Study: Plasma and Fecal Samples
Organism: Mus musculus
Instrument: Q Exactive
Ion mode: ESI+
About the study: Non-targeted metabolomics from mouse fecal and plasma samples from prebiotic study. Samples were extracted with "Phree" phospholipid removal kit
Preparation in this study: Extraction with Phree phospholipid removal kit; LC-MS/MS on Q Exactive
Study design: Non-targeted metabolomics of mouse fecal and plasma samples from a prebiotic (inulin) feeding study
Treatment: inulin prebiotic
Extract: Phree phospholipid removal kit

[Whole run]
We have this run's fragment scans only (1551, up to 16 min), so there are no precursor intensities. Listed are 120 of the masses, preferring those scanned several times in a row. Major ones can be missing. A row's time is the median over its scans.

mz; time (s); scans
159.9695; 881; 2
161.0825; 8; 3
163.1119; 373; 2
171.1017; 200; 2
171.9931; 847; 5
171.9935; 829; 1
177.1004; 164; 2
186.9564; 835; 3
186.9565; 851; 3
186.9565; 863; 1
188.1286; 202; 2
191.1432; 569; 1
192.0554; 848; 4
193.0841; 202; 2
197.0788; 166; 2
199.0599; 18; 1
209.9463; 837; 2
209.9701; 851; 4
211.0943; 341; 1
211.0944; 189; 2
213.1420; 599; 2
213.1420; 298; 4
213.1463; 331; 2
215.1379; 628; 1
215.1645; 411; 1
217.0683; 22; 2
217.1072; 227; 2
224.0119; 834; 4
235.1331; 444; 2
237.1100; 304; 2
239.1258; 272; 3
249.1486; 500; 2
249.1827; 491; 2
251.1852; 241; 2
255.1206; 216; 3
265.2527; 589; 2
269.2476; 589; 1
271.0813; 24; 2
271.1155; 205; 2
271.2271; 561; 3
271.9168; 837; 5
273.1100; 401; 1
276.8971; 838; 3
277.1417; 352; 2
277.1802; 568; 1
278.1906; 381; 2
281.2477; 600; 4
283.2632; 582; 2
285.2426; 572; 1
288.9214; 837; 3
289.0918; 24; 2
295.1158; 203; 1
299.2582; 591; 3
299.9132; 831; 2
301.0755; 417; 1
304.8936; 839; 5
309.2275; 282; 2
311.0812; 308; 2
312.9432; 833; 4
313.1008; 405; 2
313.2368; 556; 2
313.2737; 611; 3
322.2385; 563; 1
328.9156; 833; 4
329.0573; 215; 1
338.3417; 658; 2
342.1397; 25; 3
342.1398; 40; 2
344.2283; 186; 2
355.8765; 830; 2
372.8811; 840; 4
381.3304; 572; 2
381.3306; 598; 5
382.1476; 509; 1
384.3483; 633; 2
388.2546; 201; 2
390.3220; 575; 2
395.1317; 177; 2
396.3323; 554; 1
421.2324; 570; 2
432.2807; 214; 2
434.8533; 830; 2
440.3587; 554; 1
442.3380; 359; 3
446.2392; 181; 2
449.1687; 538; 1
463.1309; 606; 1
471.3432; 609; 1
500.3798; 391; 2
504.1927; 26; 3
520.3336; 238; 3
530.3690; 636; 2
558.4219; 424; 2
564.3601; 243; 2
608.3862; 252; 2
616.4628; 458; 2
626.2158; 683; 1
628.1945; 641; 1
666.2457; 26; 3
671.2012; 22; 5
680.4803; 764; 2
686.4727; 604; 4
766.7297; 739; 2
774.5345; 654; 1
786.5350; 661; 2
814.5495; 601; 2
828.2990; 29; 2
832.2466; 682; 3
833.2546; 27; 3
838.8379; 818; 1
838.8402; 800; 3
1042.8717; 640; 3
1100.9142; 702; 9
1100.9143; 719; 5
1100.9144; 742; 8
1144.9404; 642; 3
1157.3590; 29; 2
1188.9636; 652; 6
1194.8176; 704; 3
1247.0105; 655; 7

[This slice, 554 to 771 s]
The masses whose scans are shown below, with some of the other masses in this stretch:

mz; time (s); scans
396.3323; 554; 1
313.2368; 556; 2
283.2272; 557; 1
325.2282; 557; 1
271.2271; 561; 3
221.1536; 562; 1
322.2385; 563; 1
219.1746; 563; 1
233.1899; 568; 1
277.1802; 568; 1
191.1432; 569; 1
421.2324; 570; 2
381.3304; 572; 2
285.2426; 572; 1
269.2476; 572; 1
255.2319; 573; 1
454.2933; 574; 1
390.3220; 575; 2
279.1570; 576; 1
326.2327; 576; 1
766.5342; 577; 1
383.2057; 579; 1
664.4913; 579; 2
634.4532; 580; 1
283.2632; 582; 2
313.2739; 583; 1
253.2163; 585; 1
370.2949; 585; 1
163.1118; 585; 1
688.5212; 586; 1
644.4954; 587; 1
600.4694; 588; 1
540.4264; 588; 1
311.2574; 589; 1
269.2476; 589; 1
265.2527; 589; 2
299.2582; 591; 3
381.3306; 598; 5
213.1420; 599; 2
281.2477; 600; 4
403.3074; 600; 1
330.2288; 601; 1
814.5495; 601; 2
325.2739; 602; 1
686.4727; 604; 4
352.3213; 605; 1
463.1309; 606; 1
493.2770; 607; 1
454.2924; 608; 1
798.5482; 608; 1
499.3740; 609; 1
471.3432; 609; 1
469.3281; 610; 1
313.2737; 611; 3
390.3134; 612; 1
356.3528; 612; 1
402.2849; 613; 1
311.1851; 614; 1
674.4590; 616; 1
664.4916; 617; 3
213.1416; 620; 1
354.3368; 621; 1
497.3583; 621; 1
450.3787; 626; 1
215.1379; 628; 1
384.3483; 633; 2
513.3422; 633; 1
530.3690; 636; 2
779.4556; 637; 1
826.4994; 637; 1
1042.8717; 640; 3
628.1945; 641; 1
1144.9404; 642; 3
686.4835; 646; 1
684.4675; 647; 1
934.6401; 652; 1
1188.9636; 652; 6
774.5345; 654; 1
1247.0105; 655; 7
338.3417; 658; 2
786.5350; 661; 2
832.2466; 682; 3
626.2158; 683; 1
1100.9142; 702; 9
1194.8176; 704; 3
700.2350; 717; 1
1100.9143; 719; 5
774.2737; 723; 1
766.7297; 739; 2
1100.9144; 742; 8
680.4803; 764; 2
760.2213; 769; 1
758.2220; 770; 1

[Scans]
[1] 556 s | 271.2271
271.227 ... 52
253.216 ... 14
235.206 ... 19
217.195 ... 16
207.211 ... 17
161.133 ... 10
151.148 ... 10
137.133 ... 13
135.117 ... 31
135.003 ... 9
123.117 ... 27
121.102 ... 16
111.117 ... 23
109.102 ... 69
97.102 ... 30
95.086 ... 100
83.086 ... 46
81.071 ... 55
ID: C16H31O3+; most likely C16H30O3 as [M+H]+. No structure assigned.
Peak assignments: m/z 271.227 precursor; m/z 253.216 C16H29O2+ loss of H2O; m/z 235.206 C16H27O+ loss of 2 H2O; m/z 217.195 C16H25+ loss of 3 H2O; m/z 207.211 C15H27+ loss of CH2O2 + H2O; m/z 151.148 C11H19+; m/z 137.133 C10H17+; m/z 135.117 C10H15+; m/z 123.117 C9H15+; m/z 121.102 C9H13+; m/z 111.117 C8H15+; m/z 109.102 C8H13+; m/z 97.102 C7H13+; m/z 95.086 C7H11+; m/z 83.086 C6H11+; m/z 81.071 C6H9+

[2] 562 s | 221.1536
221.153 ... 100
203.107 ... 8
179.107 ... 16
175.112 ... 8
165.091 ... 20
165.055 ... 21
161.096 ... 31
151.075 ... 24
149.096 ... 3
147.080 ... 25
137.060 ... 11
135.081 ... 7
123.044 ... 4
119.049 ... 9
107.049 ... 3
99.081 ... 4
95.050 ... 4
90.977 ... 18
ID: C14H21O2+; most likely C14H20O2 as [M+H]+. No structure assigned. Likely class: Organooxygen compounds.
Peak assignments: m/z 221.153 precursor; m/z 179.107 C11H15O2+ loss of C3H6; m/z 175.112 C12H15O+ loss of C2H6O; m/z 165.091 C10H13O2+ loss of C4H8; m/z 161.096 C11H13O+ loss of C3H8O; m/z 151.075 C9H11O2+ loss of C5H10; m/z 149.096 C10H13O+ loss of C4H8O; m/z 147.080 C10H11O+ loss of C4H10O; m/z 137.060 C8H9O2+ loss of C6H12; m/z 135.081 C9H11O+ loss of C5H10O; m/z 123.044 C7H7O2+ loss of C7H14; m/z 119.049 C8H7O+; m/z 107.049 C7H7O+; m/z 99.081 C6H11O+; m/z 95.050 C6H7O+

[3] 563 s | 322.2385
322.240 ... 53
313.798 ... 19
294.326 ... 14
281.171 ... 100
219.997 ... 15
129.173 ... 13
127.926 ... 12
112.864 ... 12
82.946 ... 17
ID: Tentative composition C19H32NO3+. A better scan would help confirm this.

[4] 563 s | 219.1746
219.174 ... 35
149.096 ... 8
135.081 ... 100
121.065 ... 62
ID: Composition C15H23O+; not identified further.
Peak assignments: m/z 219.174 precursor; m/z 149.096 C10H13O+ loss of C5H10; m/z 135.081 C9H11O+ loss of C6H12; m/z 121.065 C8H9O+ loss of C7H14

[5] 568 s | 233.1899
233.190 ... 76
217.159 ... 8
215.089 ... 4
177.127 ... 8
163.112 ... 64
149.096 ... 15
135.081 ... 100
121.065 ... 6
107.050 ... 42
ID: Composition C16H25O+; not identified further.
Peak assignments: m/z 233.190 precursor; m/z 217.159 C15H21O+ loss of CH4; m/z 177.127 C12H17O+ loss of C4H8; m/z 163.112 C11H15O+ loss of C5H10; m/z 149.096 C10H13O+ loss of C6H12; m/z 135.081 C9H11O+ loss of C7H14; m/z 121.065 C8H9O+; m/z 107.050 C7H7O+

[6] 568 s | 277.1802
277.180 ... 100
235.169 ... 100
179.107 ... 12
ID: Composition C17H25O3+; not identified further.
Peak assignments: m/z 277.180 precursor; m/z 235.169 C15H23O2+ loss of C2H2O; m/z 179.107 C11H15O2+ loss of C6H10O

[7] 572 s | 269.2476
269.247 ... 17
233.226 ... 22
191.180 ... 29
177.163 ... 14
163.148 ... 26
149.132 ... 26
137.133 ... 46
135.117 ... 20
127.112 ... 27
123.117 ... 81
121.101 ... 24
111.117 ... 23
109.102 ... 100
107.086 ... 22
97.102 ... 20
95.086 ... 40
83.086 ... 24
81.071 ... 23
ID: C17H33O2+; most likely C17H32O2 as [M+H]+. No structure assigned.
Peak assignments: m/z 269.247 precursor; m/z 233.226 C17H29+ loss of 2 H2O; m/z 191.180 C14H23+; m/z 137.133 C10H17+; m/z 135.117 C10H15+; m/z 127.112 C8H15O+; m/z 123.117 C9H15+; m/z 121.101 C9H13+; m/z 111.117 C8H15+; m/z 109.102 C8H13+; m/z 107.086 C8H11+; m/z 97.102 C7H13+; m/z 95.086 C7H11+; m/z 83.086 C6H11+; m/z 81.071 C6H9+

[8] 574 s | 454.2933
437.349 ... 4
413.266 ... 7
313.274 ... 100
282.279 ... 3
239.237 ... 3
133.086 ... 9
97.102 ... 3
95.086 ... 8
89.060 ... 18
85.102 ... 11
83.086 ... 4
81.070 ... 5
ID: Level 3: LPE 16:0 | C21H44NO7P | [M+H]+.
Peak assignments: m/z 413.266 C19H42O7P+ loss of C2H3N; m/z 313.274 C19H37O3+; m/z 133.086 C6H13O3+; m/z 95.086 C7H11+; m/z 89.060 C4H9O2+; m/z 85.102 C6H13+; m/z 81.070 C6H9+

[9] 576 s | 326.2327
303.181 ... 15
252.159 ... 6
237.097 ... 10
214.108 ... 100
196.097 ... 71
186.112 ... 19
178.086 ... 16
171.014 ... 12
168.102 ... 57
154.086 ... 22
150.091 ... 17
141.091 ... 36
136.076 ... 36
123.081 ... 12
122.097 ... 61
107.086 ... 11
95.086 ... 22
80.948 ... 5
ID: C18H32NO4+; most likely C18H31NO4 as [M+H]+. No structure assigned.
Peak assignments: m/z 252.159 C14H22NO3+ loss of C4H10O; m/z 214.108 C10H16NO4+; m/z 196.097 C10H14NO3+; m/z 186.112 C9H16NO3+; m/z 178.086 C10H12NO2+; m/z 168.102 C9H14NO2+; m/z 154.086 C8H12NO2+; m/z 150.091 C9H12NO+; m/z 141.091 C8H13O2+; m/z 136.076 C8H10NO+; m/z 123.081 C8H11O+; m/z 122.097 C8H12N+; m/z 107.086 C8H11+; m/z 95.086 C7H11+

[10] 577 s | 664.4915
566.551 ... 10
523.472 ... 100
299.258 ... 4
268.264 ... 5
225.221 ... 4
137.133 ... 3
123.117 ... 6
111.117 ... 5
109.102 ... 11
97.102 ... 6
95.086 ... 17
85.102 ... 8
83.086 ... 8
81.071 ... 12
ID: [M+H]+ of PE 30:0, C35H70NO8P (rule-based lipid annotation).
Peak assignments: m/z 523.472 C33H63O4+; m/z 299.258 C18H35O3+; m/z 268.264 C17H34NO+; m/z 123.117 C9H15+; m/z 111.117 C8H15+; m/z 109.102 C8H13+; m/z 97.102 C7H13+; m/z 95.086 C7H11+; m/z 85.102 C6H13+; m/z 83.086 C6H11+; m/z 81.071 C6H9+

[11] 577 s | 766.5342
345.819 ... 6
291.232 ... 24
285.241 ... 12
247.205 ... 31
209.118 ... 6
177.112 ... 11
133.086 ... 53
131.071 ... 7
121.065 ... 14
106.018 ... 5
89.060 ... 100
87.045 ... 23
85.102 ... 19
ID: [M+NH4]+ of C39H72O13; a weak lead is CCCCCCCCCc1ccc(OCCOCCOCCOCCOCCOCCOCCOCCOCCOCCOCCOCCO)cc1 or something close to it.
Peak assignments: m/z 291.232 C19H31O2+; m/z 247.205 C17H27O+; m/z 209.118 C12H17O3+; m/z 177.112 C8H17O4+; m/z 133.086 C6H13O3+; m/z 131.071 C6H11O3+; m/z 121.065 C8H9O+; m/z 89.060 C4H9O2+; m/z 87.045 C4H7O2+; m/z 85.102 C6H13+
Chance of each structure for C39H72O13 [M+NH4]+: CCCCCCCCCc1ccc(OCCOCCOCCOCCOCCOCCOCCOCCOCCOCCOCCOCCO)cc1 (33%); CCCCCCC(C)(C)c1ccc(OCCOCCOCCOCCOCCOCCOCCOCCOCCOCCOCCOCCO)cc1 (4%); other (63%)

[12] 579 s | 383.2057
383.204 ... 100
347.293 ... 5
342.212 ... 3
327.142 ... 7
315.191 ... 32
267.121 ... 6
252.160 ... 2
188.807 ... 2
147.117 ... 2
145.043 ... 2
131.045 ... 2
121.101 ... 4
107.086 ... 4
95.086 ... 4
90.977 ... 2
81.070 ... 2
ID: Losses from the precursor: C4H8 to 327.142. Small ions: 147.117 C11H15+, 121.101 C9H13+, 107.086 C8H11+, 95.086 C7H11+, 81.070 C6H9+.

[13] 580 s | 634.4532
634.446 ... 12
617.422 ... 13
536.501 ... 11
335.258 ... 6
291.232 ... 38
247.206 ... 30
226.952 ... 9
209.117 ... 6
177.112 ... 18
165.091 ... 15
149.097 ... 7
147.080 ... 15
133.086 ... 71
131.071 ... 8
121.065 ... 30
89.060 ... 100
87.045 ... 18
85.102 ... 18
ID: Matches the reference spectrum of Nonoxynol-9. Formula C33H60O10, ion [M+NH4]+, structure CCCCCCCCCc1ccc(OCCOCCOCCOCCOCCOCCOCCOCCOCCO)cc1. (Benzenoids > Phenol ethers).
Peak assignments: m/z 634.446 precursor; m/z 335.258 C21H35O3+ from *CCOCCOCCOc1ccc(CCCCCCCCC)cc1; m/z 291.232 C19H31O2+ from *CCOCCOc1ccc(CCCCCCCCC)cc1; m/z 247.206 C17H27O+ from *CCOc1ccc(CCCCCCCCC)cc1; m/z 209.117 C12H17O3+; m/z 177.112 C8H17O4+ from *CCOCCOCCOCCO; m/z 165.091 C10H13O2+; m/z 149.097 C10H13O+; m/z 147.080 C10H11O+; m/z 133.086 C6H13O3+ from *CCOCCOCCO; m/z 131.071 C6H11O3+; m/z 121.065 C8H9O+; m/z 89.060 C4H9O2+ from *CCOCCO; m/z 87.045 C4H7O2+; m/z 85.102 C6H13+ from *CCCCCC

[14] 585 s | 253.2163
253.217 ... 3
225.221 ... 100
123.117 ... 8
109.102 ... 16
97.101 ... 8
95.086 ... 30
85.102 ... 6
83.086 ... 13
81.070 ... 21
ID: Composition C16H29O2+; not identified further.
Peak assignments: m/z 253.217 precursor; m/z 225.221 C15H29O+ loss of CO; m/z 123.117 C9H15+; m/z 109.102 C8H13+; m/z 97.101 C7H13+; m/z 95.086 C7H11+; m/z 85.102 C6H13+; m/z 83.086 C6H11+; m/z 81.070 C6H9+

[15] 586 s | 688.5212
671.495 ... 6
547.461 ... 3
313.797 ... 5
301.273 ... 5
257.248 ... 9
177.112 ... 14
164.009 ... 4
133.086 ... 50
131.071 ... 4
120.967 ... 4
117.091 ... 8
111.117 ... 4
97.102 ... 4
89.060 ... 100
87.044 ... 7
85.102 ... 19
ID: C34H74NO12+; most likely C34H70O12 as [M+NH4]+. No structure assigned.
Peak assignments: m/z 671.495 C34H71O12+ loss of NH3; m/z 301.273 C18H37O3+; m/z 257.248 C16H33O2+; m/z 177.112 C8H17O4+; m/z 133.086 C6H13O3+; m/z 117.091 C6H13O2+; m/z 89.060 C4H9O2+; m/z 87.044 C4H7O2+; m/z 85.102 C6H13+
Chance of each structure for C34H70O12 [M+NH4]+: CCCCCCCCCCCCOCCOCCOCCOCCOCCOCCOCCOCCOCCOCCOCCO (46%); CCCCCCCCCCOCC(C)OCC(C)OCCOCCOCCOCCOCCOCCOCCOCCOCCO (in silico) (6%); other (48%)

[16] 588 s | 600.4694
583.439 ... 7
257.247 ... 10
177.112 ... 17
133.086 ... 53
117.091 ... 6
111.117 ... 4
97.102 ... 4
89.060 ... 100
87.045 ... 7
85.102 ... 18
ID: C30H66NO10+; most likely C30H62O10 as [M+NH4]+. No structure assigned. Likely class: Organooxygen compounds.
Peak assignments: m/z 257.247 C16H33O2+; m/z 177.112 C8H17O4+; m/z 133.086 C6H13O3+; m/z 117.091 C6H13O2+; m/z 111.117 C8H15+; m/z 97.102 C7H13+; m/z 89.060 C4H9O2+; m/z 87.045 C4H7O2+; m/z 85.102 C6H13+
Chance of each structure for C30H62O10 [M+NH4]+: CCCCCCCCCCOCC(C)OCC(C)OCCOCCOCCOCCOCCOCCOCCO (51%); Polidocanol, CCCCCCCCCCCCOCCOCCOCCOCCOCCOCCOCCOCCOCCO (3%); other (46%)

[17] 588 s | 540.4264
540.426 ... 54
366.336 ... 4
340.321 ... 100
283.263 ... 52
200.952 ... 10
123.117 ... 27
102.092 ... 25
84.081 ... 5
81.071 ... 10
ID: Composition C31H58NO6+; not identified further. Likely class: Fatty Acyls.
Peak assignments: m/z 540.426 precursor; m/z 340.321 C21H42NO2+; m/z 283.263 C18H35O2+; m/z 123.117 C9H15+; m/z 102.092 C5H12NO+; m/z 84.081 C5H10N+; m/z 81.071 C6H9+

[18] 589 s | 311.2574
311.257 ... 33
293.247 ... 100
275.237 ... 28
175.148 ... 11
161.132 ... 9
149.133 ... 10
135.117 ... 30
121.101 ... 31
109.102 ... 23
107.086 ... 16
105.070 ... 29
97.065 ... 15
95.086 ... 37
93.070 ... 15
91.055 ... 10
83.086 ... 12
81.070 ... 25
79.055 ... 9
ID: Level 3: related to FA 20:2, with +O -CH2 (+1.9793 Da). Ion C19H35O3+, neutral C19H34O3. The scaffold is a hypothesis.
Peak assignments: m/z 311.257 precursor; m/z 293.247 C19H33O2+ loss of H2O; m/z 275.237 C19H31O+ loss of 2 H2O; m/z 161.132 C12H17+; m/z 149.133 C11H17+; m/z 135.117 C10H15+; m/z 121.101 C9H13+; m/z 109.102 C8H13+; m/z 107.086 C8H11+; m/z 105.070 C8H9+; m/z 97.065 C6H9O+; m/z 95.086 C7H11+; m/z 93.070 C7H9+; m/z 91.055 C7H7+; m/z 83.086 C6H11+; m/z 81.070 C6H9+; m/z 79.055 C6H7+

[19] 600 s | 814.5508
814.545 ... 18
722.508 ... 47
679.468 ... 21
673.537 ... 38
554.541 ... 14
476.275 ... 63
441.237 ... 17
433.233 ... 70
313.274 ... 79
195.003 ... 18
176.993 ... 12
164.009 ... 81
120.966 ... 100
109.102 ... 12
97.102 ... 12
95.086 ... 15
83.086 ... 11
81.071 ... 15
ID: Small ions: 109.102 C8H13+, 97.102 C7H13+, 95.086 C7H11+, 83.086 C6H11+.

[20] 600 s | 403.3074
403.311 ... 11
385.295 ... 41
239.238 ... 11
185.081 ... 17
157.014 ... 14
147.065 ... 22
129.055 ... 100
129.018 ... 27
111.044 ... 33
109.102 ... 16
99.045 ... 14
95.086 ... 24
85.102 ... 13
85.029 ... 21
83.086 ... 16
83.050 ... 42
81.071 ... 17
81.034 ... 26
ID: C22H43O6+; most likely C22H42O6 as [M+H]+. No structure assigned.
Peak assignments: m/z 385.295 C22H41O5+ loss of H2O; m/z 239.238 C16H31O+; m/z 185.081 C9H13O4+; m/z 147.065 C6H11O4+; m/z 129.055 C6H9O3+; m/z 129.018 C5H5O4+; m/z 111.044 C6H7O2+; m/z 109.102 C8H13+; m/z 99.045 C5H7O2+; m/z 95.086 C7H11+; m/z 85.102 C6H13+; m/z 85.029 C4H5O2+; m/z 83.086 C6H11+; m/z 83.050 C5H7O+; m/z 81.071 C6H9+; m/z 81.034 C5H5O+
Chance of each structure: Span 40, CCCCCCCCCCCCCCCC(=O)OCC(O)C1OCC(O)C1O as [M+H]+ (28%); CCCCCCCCCCCCCCCC(=O)OC(CO)C(O)C(O)C(O)CO as [M+H-H2O]+ (18%); CCCCCCCCCCCCCCCC(=O)OC(C(O)CO)C(O)C(O)CO as [M+H-H2O]+ (18%); 2,3,4,5,6-pentahydroxyhexyl hexadecanoate, CCCCCCCCCCCCCCCC(=O)OCC(O)C(O)C(O)C(O)CO as [M+H-H2O]+ (10%); other (26%)

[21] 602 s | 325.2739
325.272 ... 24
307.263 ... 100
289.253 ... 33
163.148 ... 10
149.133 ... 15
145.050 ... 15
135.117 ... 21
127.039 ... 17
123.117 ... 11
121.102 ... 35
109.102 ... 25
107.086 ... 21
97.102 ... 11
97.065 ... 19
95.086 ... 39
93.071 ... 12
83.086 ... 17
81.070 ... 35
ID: Composition C20H37O3+; not identified further.
Peak assignments: m/z 325.272 precursor; m/z 307.263 C20H35O2+ loss of H2O; m/z 289.253 C20H33O+ loss of 2 H2O; m/z 163.148 C12H19+; m/z 149.133 C11H17+; m/z 135.117 C10H15+; m/z 127.039 C6H7O3+; m/z 123.117 C9H15+; m/z 121.102 C9H13+; m/z 109.102 C8H13+; m/z 107.086 C8H11+; m/z 97.102 C7H13+; m/z 97.065 C6H9O+; m/z 95.086 C7H11+; m/z 93.071 C7H9+; m/z 83.086 C6H11+; m/z 81.070 C6H9+

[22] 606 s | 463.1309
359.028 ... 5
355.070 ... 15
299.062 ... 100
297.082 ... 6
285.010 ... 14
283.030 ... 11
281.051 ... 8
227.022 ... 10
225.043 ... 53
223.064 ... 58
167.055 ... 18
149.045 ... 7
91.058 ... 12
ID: Likely siloxane background ion.

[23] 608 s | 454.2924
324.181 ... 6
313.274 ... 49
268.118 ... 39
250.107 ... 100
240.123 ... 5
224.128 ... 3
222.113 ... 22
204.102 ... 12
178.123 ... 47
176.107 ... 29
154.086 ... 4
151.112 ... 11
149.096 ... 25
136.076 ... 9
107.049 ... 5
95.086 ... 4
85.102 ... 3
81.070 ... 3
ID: LPE 16:0, C21H44NO7P, [M+H]+; lysophosphatidylethanolamine by its class-specific fragments.
Peak assignments: m/z 313.274 C19H37O3+; m/z 240.123 C12H18NO4+; m/z 222.113 C12H16NO3+; m/z 204.102 C12H14NO2+; m/z 178.123 C11H16NO+; m/z 176.107 C11H14NO+; m/z 154.086 C8H12NO2+; m/z 151.112 C10H15O+; m/z 149.096 C10H13O+; m/z 136.076 C8H10NO+; m/z 107.049 C7H7O+; m/z 95.086 C7H11+

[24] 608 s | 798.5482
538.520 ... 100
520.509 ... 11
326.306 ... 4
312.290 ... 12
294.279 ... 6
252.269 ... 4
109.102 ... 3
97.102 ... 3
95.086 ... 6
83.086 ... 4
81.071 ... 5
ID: C40H81NO12P+; most likely C40H80NO12P as [M+H]+. No structure assigned. Likely class: Sphingolipids.
Peak assignments: m/z 538.520 C34H68NO3+; m/z 520.509 C34H66NO2+; m/z 312.290 C19H38NO2+; m/z 294.279 C19H36NO+; m/z 95.086 C7H11+; m/z 81.071 C6H9+

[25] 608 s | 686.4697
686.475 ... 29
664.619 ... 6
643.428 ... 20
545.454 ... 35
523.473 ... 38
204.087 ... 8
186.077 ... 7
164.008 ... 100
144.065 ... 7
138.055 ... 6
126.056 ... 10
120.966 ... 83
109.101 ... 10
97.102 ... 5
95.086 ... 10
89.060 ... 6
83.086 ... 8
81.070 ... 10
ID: Small ions: 144.065 C6H10NO3+, 138.055 C7H8NO2+, 109.101 C8H13+, 95.086 C7H11+, 89.060 C4H9O2+, 81.070 C6H9+.

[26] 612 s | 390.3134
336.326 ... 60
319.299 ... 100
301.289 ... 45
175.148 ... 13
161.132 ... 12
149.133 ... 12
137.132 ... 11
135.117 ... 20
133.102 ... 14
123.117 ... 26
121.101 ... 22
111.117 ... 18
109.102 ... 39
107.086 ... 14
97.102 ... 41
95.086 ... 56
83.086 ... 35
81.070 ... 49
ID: Small ions: 161.132 C12H17+, 149.133 C11H17+, 137.132 C10H17+, 135.117 C10H15+, 133.102 C10H13+, 123.117 C9H15+, 121.101 C9H13+, 111.117 C8H15+, 109.102 C8H13+, 107.086 C8H11+, 97.102 C7H13+, 95.086 C7H11+, 83.086 C6H11+, 81.070 C6H9+.

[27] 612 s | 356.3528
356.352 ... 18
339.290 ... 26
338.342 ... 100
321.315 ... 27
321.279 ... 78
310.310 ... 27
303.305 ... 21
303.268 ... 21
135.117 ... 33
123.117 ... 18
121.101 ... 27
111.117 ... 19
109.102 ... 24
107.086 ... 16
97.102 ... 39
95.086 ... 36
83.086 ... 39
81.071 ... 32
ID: Composition C22H46NO2+; not identified further.
Peak assignments: m/z 356.352 precursor; m/z 338.342 C22H44NO+ loss of H2O; m/z 321.315 C22H41O+ loss of H2O + NH3; m/z 310.310 C20H40NO+ loss of C2H6O; m/z 303.305 C22H39+ loss of 2 H2O + NH3; m/z 135.117 C10H15+; m/z 123.117 C9H15+; m/z 121.101 C9H13+; m/z 111.117 C8H15+; m/z 109.102 C8H13+; m/z 107.086 C8H11+; m/z 97.102 C7H13+; m/z 95.086 C7H11+; m/z 83.086 C6H11+; m/z 81.071 C6H9+

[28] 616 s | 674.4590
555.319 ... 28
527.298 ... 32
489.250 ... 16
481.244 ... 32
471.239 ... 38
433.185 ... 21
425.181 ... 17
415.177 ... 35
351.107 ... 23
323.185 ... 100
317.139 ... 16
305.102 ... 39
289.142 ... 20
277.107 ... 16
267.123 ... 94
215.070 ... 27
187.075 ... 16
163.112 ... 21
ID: Small ions: 163.112 C11H15O+.

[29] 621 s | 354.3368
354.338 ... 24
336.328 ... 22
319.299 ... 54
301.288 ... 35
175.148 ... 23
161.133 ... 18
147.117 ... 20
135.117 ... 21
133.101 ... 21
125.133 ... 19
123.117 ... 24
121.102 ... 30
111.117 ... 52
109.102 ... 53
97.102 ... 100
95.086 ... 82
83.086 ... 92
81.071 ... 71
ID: Composition C22H44NO2+; not identified further.
Peak assignments: m/z 354.338 precursor; m/z 319.299 C22H39O+ loss of H2O + NH3; m/z 301.288 C22H37+ loss of 2 H2O + NH3; m/z 175.148 C13H19+; m/z 161.133 C12H17+; m/z 147.117 C11H15+; m/z 135.117 C10H15+; m/z 133.101 C10H13+; m/z 125.133 C9H17+; m/z 123.117 C9H15+; m/z 121.102 C9H13+; m/z 111.117 C8H15+; m/z 109.102 C8H13+; m/z 97.102 C7H13+; m/z 95.086 C7H11+; m/z 83.086 C6H11+; m/z 81.071 C6H9+

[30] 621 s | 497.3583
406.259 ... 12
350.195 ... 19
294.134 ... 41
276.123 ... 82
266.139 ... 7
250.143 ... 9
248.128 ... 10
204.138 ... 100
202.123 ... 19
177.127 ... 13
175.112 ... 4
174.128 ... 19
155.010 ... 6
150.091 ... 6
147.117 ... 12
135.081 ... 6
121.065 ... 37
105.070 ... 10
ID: Small ions: 174.128 C12H16N+, 150.091 C9H12NO+, 147.117 C11H15+, 135.081 C9H11O+, 121.065 C8H9O+, 105.070 C8H9+. Candidate ion formulas, none certain: C27H49N2O6+ 0.30.

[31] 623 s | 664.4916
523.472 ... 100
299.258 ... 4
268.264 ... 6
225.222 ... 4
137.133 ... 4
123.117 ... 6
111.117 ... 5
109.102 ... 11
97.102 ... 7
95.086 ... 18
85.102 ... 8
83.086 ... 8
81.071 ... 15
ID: PE 30:0, C35H70NO8P, [M+H]+; phosphatidylethanolamine by its class-specific fragments.
Peak assignments: m/z 523.472 C33H63O4+; m/z 299.258 C18H35O3+; m/z 268.264 C17H34NO+; m/z 225.222 C15H29O+; m/z 123.117 C9H15+; m/z 111.117 C8H15+; m/z 109.102 C8H13+; m/z 97.102 C7H13+; m/z 95.086 C7H11+; m/z 85.102 C6H13+; m/z 83.086 C6H11+; m/z 81.071 C6H9+

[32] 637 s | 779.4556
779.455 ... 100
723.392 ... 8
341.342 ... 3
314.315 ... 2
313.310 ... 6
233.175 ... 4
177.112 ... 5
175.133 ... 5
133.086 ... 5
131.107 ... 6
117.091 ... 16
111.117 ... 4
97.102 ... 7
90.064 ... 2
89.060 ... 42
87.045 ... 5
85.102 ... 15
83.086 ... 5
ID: Losses from the precursor: C4H8 to 723.392. Small ions: 133.086 C6H13O3+, 131.107 C7H15O2+, 117.091 C6H13O2+, 111.117 C8H15+, 97.102 C7H13+, 89.060 C4H9O2+, 87.045 C4H7O2+, 85.102 C6H13+, 83.086 C6H11+.

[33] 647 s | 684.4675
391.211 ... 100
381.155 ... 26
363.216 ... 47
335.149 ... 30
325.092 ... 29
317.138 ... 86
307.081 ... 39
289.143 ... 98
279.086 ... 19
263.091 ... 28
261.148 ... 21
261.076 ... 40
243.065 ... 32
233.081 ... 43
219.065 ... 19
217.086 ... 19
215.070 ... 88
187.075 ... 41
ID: Not annotated.

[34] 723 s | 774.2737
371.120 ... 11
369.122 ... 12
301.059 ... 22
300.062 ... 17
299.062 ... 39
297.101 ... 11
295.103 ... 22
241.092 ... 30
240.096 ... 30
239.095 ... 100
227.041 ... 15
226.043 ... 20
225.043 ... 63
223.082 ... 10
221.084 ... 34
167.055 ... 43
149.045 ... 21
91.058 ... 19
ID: Likely siloxane background ion.

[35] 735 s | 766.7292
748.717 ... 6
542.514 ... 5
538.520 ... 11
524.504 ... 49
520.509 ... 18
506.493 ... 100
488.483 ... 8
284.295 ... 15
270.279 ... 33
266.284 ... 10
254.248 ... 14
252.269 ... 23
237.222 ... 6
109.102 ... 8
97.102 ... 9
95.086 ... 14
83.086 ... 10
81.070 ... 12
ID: C48H96NO5+; most likely C48H95NO5 as [M+H]+. No structure assigned. Likely class: Fatty Acyls.
Peak assignments: m/z 748.717 C48H94NO4+ loss of H2O; m/z 542.514 C33H68NO4+; m/z 538.520 C34H68NO3+; m/z 524.504 C33H66NO3+; m/z 520.509 C34H66NO2+; m/z 506.493 C33H64NO2+; m/z 284.295 C18H38NO+; m/z 270.279 C17H36NO+; m/z 266.284 C18H36N+; m/z 254.248 C16H32NO+; m/z 252.269 C17H34N+; m/z 237.222 C16H29O+; m/z 109.102 C8H13+; m/z 97.102 C7H13+; m/z 95.086 C7H11+; m/z 83.086 C6H11+; m/z 81.070 C6H9+

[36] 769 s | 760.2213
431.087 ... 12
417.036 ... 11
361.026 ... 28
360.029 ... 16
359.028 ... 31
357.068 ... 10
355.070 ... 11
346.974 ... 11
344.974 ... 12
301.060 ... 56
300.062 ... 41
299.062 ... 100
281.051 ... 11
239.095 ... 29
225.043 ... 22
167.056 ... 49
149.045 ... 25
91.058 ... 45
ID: Small ions: 149.045 C5H9O5+.

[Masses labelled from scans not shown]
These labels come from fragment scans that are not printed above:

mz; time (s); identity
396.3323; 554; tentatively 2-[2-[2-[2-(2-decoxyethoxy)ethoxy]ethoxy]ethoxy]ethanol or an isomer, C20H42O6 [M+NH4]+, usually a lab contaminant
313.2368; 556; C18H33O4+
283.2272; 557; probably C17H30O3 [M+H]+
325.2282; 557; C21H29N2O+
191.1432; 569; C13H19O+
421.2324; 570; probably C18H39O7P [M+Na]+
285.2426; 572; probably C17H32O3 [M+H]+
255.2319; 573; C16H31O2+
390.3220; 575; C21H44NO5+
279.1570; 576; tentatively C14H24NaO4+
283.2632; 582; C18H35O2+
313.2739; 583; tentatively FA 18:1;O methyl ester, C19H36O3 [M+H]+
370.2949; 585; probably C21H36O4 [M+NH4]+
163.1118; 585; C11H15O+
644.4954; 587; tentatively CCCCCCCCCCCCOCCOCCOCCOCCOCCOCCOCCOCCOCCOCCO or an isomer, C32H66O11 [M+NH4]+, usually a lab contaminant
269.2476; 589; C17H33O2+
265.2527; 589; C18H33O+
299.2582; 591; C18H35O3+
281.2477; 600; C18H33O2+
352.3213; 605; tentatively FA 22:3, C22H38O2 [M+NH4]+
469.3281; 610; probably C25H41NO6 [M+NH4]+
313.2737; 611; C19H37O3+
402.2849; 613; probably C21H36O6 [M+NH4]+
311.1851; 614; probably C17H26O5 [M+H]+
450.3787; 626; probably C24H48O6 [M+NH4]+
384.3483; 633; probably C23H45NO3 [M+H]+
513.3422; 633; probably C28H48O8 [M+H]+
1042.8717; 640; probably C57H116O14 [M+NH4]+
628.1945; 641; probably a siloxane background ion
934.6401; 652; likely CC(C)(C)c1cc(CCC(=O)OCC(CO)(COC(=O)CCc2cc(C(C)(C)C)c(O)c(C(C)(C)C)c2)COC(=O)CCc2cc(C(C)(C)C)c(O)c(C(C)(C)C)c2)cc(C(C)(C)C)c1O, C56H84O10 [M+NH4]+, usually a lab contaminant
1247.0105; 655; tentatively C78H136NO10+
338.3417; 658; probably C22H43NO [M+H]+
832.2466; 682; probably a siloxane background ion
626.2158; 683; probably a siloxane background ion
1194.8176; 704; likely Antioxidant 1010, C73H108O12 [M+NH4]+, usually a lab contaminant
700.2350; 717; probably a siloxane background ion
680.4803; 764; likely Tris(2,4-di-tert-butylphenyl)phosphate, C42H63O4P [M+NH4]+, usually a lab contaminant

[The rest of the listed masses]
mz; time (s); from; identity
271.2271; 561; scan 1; probably C16H30O3 [M+H]+
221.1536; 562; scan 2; probably C14H20O2 [M+H]+
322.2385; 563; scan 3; tentatively C19H32NO3+
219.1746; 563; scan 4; C15H23O+
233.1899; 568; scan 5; C16H25O+
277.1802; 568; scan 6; C17H25O3+
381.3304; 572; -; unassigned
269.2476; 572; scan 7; probably C17H32O2 [M+H]+
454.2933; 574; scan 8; LPE 16:0, C21H44NO7P [M+H]+
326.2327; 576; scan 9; probably C18H31NO4 [M+H]+
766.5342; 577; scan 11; tentatively CCCCCCCCCc1ccc(OCCOCCOCCOCCOCCOCCOCCOCCOCCOCCOCCOCCO)cc1 or an isomer, C39H72O13 [M+NH4]+, usually a lab contaminant
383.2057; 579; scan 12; unassigned
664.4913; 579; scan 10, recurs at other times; PE 30:0, C35H70NO8P [M+H]+ (perhaps background, or a peak's tail)
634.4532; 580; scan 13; putatively Nonoxynol-9, C33H60O10 [M+NH4]+, usually a lab contaminant
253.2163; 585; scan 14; C16H29O2+
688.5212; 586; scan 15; probably C34H70O12 [M+NH4]+, in a PEG-type series, so probably a contaminant
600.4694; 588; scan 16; probably C30H62O10 [M+NH4]+, in a PEG-type series, so probably a contaminant
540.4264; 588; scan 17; C31H58NO6+
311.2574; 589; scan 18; C19H35O3+
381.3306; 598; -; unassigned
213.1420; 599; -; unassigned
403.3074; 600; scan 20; probably C22H42O6 [M+H]+
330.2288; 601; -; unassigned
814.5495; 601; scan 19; unassigned
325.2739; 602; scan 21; C20H37O3+
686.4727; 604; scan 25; unassigned
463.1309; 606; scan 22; probably a siloxane background ion
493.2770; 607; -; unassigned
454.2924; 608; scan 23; LPE 16:0, C21H44NO7P [M+H]+
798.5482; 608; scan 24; probably C40H80NO12P [M+H]+
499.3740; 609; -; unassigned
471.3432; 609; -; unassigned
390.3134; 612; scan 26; unassigned
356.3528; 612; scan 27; C22H46NO2+
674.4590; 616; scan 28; unassigned
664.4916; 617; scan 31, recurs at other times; PE 30:0, C35H70NO8P [M+H]+ (perhaps background, or a peak's tail)
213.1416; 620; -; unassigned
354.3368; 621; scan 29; C22H44NO2+
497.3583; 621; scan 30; unassigned
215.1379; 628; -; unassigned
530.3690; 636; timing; probably [M+NH4]+ of the molecule that gives 513.3422 (C28H48O8)
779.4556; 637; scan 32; unassigned
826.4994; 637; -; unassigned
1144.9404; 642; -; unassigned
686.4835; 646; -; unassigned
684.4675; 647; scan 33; unassigned
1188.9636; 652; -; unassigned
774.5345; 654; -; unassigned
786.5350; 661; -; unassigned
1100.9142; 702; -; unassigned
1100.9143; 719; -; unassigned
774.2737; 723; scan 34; probably a siloxane background ion
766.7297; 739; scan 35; probably C48H95NO5 [M+H]+
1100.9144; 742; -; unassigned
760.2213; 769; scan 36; unassigned
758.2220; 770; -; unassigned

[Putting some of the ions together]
- At 633 s, 2 masses probably come from one molecule, C28H48O8: 513.3422 [M+H]+ and 530.3690 [M+NH4]+.